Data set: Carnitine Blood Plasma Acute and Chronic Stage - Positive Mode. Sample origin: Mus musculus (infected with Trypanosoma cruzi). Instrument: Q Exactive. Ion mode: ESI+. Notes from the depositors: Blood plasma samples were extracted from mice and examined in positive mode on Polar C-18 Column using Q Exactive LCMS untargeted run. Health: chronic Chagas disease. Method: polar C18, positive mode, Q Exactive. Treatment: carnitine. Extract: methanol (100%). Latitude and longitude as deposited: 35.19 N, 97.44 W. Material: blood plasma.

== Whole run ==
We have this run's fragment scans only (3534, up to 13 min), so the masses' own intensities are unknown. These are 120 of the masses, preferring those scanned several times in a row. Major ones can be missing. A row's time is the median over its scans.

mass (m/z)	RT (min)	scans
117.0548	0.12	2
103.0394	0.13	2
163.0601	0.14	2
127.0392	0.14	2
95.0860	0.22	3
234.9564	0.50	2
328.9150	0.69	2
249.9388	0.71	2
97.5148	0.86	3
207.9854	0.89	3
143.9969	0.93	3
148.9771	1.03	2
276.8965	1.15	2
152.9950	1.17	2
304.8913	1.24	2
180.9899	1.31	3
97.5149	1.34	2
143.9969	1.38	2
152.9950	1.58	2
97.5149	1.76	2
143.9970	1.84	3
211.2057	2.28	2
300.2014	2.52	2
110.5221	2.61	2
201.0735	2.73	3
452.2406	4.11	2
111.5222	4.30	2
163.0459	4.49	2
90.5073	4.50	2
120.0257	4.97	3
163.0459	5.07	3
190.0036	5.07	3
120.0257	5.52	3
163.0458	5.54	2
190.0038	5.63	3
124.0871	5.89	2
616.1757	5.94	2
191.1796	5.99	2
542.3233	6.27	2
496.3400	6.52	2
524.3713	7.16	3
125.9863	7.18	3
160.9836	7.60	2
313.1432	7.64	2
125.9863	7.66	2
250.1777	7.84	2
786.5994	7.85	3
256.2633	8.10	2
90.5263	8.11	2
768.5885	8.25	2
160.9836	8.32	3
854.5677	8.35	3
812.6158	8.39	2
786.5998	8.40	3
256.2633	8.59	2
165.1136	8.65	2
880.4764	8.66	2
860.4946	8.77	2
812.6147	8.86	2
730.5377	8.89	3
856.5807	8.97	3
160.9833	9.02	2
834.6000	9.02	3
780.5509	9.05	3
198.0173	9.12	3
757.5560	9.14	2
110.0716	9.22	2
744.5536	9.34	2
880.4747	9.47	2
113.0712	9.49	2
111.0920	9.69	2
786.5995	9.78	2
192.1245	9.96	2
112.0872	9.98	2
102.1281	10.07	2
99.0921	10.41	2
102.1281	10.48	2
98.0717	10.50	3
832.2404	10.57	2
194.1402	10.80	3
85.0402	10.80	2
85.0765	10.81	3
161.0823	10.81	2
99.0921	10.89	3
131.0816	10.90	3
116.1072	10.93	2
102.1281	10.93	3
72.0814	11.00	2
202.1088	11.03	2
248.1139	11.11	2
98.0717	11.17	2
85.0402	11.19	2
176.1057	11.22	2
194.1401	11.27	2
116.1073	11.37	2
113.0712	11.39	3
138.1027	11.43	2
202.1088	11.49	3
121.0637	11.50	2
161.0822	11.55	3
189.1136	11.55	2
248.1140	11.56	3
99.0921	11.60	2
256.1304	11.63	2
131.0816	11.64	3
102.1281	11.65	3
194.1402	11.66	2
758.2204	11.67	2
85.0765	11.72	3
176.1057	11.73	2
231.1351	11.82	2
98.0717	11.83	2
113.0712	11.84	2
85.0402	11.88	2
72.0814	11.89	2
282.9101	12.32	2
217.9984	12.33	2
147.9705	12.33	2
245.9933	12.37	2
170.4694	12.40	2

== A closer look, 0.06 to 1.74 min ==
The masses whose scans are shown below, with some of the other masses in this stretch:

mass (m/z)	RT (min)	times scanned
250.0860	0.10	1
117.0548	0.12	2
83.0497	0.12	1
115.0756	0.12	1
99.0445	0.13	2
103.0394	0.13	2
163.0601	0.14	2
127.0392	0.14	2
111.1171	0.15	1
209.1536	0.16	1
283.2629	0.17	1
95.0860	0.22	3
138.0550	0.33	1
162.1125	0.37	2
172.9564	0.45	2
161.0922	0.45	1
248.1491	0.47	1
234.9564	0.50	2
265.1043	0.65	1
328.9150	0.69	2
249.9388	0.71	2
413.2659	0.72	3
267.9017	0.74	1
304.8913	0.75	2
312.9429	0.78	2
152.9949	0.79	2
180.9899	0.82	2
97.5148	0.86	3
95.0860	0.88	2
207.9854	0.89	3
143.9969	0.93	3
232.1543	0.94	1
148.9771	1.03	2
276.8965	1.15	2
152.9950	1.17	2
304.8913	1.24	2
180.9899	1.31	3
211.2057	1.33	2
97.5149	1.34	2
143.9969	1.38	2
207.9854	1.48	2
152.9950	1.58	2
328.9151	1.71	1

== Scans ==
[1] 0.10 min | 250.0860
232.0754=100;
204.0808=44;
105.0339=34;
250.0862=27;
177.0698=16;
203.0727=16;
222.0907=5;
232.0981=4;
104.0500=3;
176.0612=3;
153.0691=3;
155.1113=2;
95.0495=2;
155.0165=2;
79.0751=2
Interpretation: [M+H]+, C16H11NO2, N#CC(C(=O)O)=C(c1ccccc1)c1ccccc1, 2-Cyano-3,3-diphenylacrylic acid [level 2].
Fragment ions: 250.0862: precursor; 232.0754: C16H10NO+ (H2O lost); 204.0808: C15H10N+ (CH2O2 lost); 203.0727: C15H9N+•; 177.0698: C14H9+ (C2H3NO2 lost); 105.0339: C7H5O+

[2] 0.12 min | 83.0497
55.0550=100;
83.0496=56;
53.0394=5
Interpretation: Composition C5H7O+; not identified further.
Fragment ions: 83.0496: precursor; 55.0550: C4H7+ (CO lost); 53.0394: C4H5+ (CH2O lost)

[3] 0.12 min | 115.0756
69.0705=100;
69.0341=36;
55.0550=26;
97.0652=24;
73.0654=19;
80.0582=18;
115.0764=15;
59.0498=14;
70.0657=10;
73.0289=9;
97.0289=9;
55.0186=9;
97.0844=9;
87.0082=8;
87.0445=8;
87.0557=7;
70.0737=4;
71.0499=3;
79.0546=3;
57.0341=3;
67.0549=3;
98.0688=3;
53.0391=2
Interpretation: Likely formula C6H10O2 ([M+H]+, ion C6H11O2+). Class: Lactones.
Fragment ions: 115.0764: precursor; 97.0652: C6H9O+ (H2O lost); 87.0445: C4H7O2+ (C2H4 lost); 73.0654: C4H9O+ (C2H2O lost); 73.0289: C3H5O2+ (C3H6 lost); 69.0705: C5H9+ (CH2O2 lost); 69.0341: C4H5O+ (C2H6O lost); 59.0498: C3H7O+ (C3H4O lost); 55.0550: C4H7+ (C2H4O2 lost); 55.0186: C3H3O+ (C3H8O lost)

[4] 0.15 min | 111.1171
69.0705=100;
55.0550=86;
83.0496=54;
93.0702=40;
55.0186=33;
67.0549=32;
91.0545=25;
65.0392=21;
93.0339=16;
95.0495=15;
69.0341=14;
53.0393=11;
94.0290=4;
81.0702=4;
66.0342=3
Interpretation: Composition C8H15+; not identified further.
Fragment ions: 69.0705: C5H9+ (C3H6 lost); 67.0549: C5H7+ (C3H8 lost); 55.0550: C4H7+ (C4H8 lost); 53.0393: C4H5+ (C4H10 lost)

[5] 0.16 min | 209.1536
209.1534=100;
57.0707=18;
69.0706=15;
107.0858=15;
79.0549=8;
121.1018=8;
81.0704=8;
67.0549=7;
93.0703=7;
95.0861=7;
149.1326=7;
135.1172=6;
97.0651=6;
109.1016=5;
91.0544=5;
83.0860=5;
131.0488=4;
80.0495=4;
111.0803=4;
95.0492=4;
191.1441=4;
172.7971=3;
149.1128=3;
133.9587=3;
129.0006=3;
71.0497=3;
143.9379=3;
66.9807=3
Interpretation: Composition C13H21O2+; not identified further.
Fragment ions: 209.1534: precursor; 191.1441: C13H19O+ (H2O lost); 149.1326: C11H17+ (C2H4O2 lost); 135.1172: C10H15+ (C3H6O2 lost); 121.1018: C9H13+ (C4H8O2 lost); 111.0803: C7H11O+ (C6H10O lost); 109.1016: C8H13+; 107.0858: C8H11+; 97.0651: C6H9O+; 95.0861: C7H11+; 95.0492: C6H7O+; 93.0703: C7H9+; 91.0544: C7H7+; 83.0860: C6H11+; 81.0704: C6H9+; 79.0549: C6H7+; 71.0497: C4H7O+; 69.0706: C5H9+; 67.0549: C5H7+; 57.0707: C4H9+

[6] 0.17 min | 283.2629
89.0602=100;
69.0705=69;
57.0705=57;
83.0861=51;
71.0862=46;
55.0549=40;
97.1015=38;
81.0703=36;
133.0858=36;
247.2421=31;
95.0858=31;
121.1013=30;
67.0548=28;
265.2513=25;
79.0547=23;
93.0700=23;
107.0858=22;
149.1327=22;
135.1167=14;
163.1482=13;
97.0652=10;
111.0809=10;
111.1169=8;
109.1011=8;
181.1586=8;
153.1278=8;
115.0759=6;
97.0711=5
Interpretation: Composition C18H35O2+; not identified further.
Fragment ions: 247.2421: C18H31+ (2 H2O lost); 181.1586: C12H21O+; 153.1278: C10H17O+; 149.1327: C11H17+; 135.1167: C10H15+; 121.1013: C9H13+; 115.0759: C6H11O2+; 111.1169: C8H15+; 111.0809: C7H11O+; 109.1011: C8H13+; 107.0858: C8H11+; 97.1015: C7H13+; 97.0652: C6H9O+; 95.0858: C7H11+; 93.0700: C7H9+; 83.0861: C6H11+; 81.0703: C6H9+; 79.0547: C6H7+; 71.0862: C5H11+; 69.0705: C5H9+; 67.0548: C5H7+; 57.0705: C4H9+; 55.0549: C4H7+

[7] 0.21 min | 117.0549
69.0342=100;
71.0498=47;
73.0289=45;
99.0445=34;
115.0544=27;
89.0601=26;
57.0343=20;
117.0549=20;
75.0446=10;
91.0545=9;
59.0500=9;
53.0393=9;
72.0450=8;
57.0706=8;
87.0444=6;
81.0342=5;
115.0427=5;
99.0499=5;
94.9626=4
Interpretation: Likely formula C5H8O3 ([M+H]+, ion C5H9O3+).
Fragment ions: 117.0549: precursor; 99.0445: C5H7O2+ (H2O lost); 89.0601: C4H9O2+ (CO lost); 87.0444: C4H7O2+ (CH2O lost); 81.0342: C5H5O+ (2 H2O lost); 75.0446: C3H7O2+ (C2H2O lost); 73.0289: C3H5O2+ (C2H4O lost); 71.0498: C4H7O+ (CH2O2 lost); 69.0342: C4H5O+ (CH4O2 lost); 59.0500: C3H7O+ (C2H2O2 lost); 57.0343: C3H5O+ (C2H4O2 lost); 53.0393: C4H5+ (CH2O2 + H2O lost)
Ranked candidates for C5H8O3 [M+H]+: 2-(hydroxymethyl)-2,3-dihydrofuran-3-ol, OCC1OC=CC1O, p=0.08; 3,7-dioxabicyclo[4.1.0]heptan-5-ol, OC1COCC2OC12, p=0.04; not listed, p=0.88

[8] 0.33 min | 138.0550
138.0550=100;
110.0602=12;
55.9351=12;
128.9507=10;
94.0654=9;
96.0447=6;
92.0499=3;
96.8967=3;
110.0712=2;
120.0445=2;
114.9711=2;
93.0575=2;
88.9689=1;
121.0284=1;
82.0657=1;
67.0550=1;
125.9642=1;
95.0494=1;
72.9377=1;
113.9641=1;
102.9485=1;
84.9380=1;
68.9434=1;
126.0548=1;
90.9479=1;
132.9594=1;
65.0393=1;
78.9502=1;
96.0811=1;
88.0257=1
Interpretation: Composition C7H8NO2+; not identified further.
Fragment ions: 138.0550: precursor; 121.0284: C7H5O2+ (NH3 lost); 120.0445: C7H6NO+ (H2O lost); 110.0602: C6H8NO+ (CO lost); 96.0447: C5H6NO+ (C2H2O lost); 95.0494: C6H7O+ (HNCO lost); 94.0654: C6H8N+ (CO2 lost); 93.0575: C6H7N+•; 92.0499: C6H6N+ (CH2O2 lost); 82.0657: C5H8N+ (C2O2 lost); 67.0550: C5H7+ (C2HNO2 lost); 65.0393: C5H5+ (C2H3NO2 lost)

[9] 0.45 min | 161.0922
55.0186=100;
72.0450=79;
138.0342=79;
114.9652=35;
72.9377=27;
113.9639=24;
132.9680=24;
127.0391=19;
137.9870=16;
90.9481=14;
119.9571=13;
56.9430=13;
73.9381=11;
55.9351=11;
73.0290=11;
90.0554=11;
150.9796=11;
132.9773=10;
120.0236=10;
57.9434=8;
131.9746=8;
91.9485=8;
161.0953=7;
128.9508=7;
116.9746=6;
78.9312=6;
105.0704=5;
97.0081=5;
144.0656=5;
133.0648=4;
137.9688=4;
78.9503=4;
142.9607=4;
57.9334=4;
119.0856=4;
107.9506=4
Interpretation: Likely formula C6H9NO3 ([M+NH4]+, ion C6H13N2O3+). Some main peaks are unassigned, so the spectrum may be mixed.

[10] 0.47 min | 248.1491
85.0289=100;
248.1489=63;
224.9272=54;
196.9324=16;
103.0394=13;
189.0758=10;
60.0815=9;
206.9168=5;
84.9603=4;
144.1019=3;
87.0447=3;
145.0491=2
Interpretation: CAR 4:0;O, C11H21NO5, [M+H]+; acylcarnitine by its class-specific fragments. The places of the oxygens and of any double bond are not determined.
Fragment ions: 248.1489: precursor; 189.0758: C8H13O5+ (C3H9N lost); 103.0394: C4H7O3+; 85.0289: C4H5O2+; 60.0815: C3H10N+

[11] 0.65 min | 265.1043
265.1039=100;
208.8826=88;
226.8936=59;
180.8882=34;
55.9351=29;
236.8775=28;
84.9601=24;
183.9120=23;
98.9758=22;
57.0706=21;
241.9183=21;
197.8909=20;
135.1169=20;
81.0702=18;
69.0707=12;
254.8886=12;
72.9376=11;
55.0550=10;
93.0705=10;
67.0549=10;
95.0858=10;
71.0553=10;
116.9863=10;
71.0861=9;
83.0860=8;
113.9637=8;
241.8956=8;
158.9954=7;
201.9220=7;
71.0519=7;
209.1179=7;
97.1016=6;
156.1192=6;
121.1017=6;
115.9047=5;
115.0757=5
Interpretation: Fragments with one fitting formula: 135.1169 C10H15+, 121.1017 C9H13+, 115.0757 C6H11O2+, 97.1016 C7H13+, 95.0858 C7H11+, 93.0705 C7H9+, 83.0860 C6H11+, 81.0702 C6H9+, 71.0861 C5H11+, 69.0707 C5H9+, 67.0549 C5H7+, 57.0706 C4H9+, 55.0550 C4H7+. No confident formula. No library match.

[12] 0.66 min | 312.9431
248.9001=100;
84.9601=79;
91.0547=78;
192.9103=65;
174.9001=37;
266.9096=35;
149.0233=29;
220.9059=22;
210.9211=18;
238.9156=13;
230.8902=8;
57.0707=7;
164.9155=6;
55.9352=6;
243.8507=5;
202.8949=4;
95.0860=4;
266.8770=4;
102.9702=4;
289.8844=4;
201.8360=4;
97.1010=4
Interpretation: Likely inorganic or metal-containing ion.

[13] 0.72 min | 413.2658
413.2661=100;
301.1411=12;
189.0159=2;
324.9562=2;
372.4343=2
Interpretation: Likely formula C24H38O4 ([M+Na]+, ion C24H38NaO4+). Class: Benzene and substituted derivatives.
Fragment ions: 413.2661: precursor; 301.1411: C16H22NaO4+; 189.0159: C8H6NaO4+
Ranked candidates for C24H38O4 [M+Na]+: Dioctyl Phthalate, CCCCCCCCOC(=O)c1ccccc1C(=O)OCCCCCCCC, p=0.44; Diisooctyl phthalate, CC(C)CCCCCOC(=O)c1ccccc1C(=O)OCCCCCC(C)C, p=0.19; CCCCCCCCOC(=O)c1ccccc1C(=O)OCC(C)CC(C)(C)C, p=0.03; CCCCCCC(C)OC(=O)c1ccccc1C(=O)OC(C)CCCCCC, p=0.03; not listed, p=0.31

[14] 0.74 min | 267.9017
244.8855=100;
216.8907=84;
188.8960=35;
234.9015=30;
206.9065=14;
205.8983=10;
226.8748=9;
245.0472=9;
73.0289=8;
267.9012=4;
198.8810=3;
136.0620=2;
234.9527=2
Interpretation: Likely inorganic or metal-containing ion.

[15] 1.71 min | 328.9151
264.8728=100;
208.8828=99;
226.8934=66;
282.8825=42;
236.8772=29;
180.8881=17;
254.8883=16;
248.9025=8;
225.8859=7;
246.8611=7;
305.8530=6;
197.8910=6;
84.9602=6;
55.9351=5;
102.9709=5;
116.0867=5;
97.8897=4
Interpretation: Likely inorganic or metal-containing ion.

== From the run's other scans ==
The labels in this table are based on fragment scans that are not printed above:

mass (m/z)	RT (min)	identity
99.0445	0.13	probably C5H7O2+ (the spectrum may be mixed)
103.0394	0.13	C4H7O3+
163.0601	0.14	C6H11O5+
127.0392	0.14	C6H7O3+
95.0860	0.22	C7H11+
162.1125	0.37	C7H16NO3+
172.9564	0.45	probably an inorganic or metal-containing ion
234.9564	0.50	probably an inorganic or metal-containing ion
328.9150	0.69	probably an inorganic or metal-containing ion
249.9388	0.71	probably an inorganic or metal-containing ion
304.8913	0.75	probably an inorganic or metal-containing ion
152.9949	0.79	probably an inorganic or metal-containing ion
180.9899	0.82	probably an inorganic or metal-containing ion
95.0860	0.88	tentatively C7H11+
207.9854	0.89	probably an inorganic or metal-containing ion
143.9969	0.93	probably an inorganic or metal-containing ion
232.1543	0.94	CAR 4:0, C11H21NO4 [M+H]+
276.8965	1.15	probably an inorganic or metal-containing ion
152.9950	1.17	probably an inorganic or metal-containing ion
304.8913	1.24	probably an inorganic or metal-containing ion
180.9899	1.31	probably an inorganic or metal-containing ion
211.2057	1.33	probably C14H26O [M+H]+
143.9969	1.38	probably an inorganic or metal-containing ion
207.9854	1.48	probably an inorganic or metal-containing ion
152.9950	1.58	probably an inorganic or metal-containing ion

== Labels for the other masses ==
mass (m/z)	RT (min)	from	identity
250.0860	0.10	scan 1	putatively 2-Cyano-3,3-diphenylacrylic acid, C16H11NO2 [M+H]+
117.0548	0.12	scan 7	probably C5H8O3 [M+H]+
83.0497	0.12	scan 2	C5H7O+
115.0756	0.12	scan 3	probably C6H10O2 [M+H]+
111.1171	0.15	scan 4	C8H15+
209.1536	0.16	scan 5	C13H21O2+
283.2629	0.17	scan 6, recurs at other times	C18H35O2+ (perhaps background, or a peak's tail)
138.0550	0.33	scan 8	C7H8NO2+
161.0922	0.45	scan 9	probably C6H9NO3 [M+NH4]+ (the spectrum may be mixed)
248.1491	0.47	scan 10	CAR 4:0;O, C11H21NO5 [M+H]+
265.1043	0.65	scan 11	not assigned
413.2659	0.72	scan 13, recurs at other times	probably C24H38O4 [M+Na]+ (perhaps background, or a peak's tail)
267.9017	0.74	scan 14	probably an inorganic or metal-containing ion
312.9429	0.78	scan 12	probably an inorganic or metal-containing ion
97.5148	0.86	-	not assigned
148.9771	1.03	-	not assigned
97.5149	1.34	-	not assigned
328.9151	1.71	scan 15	probably an inorganic or metal-containing ion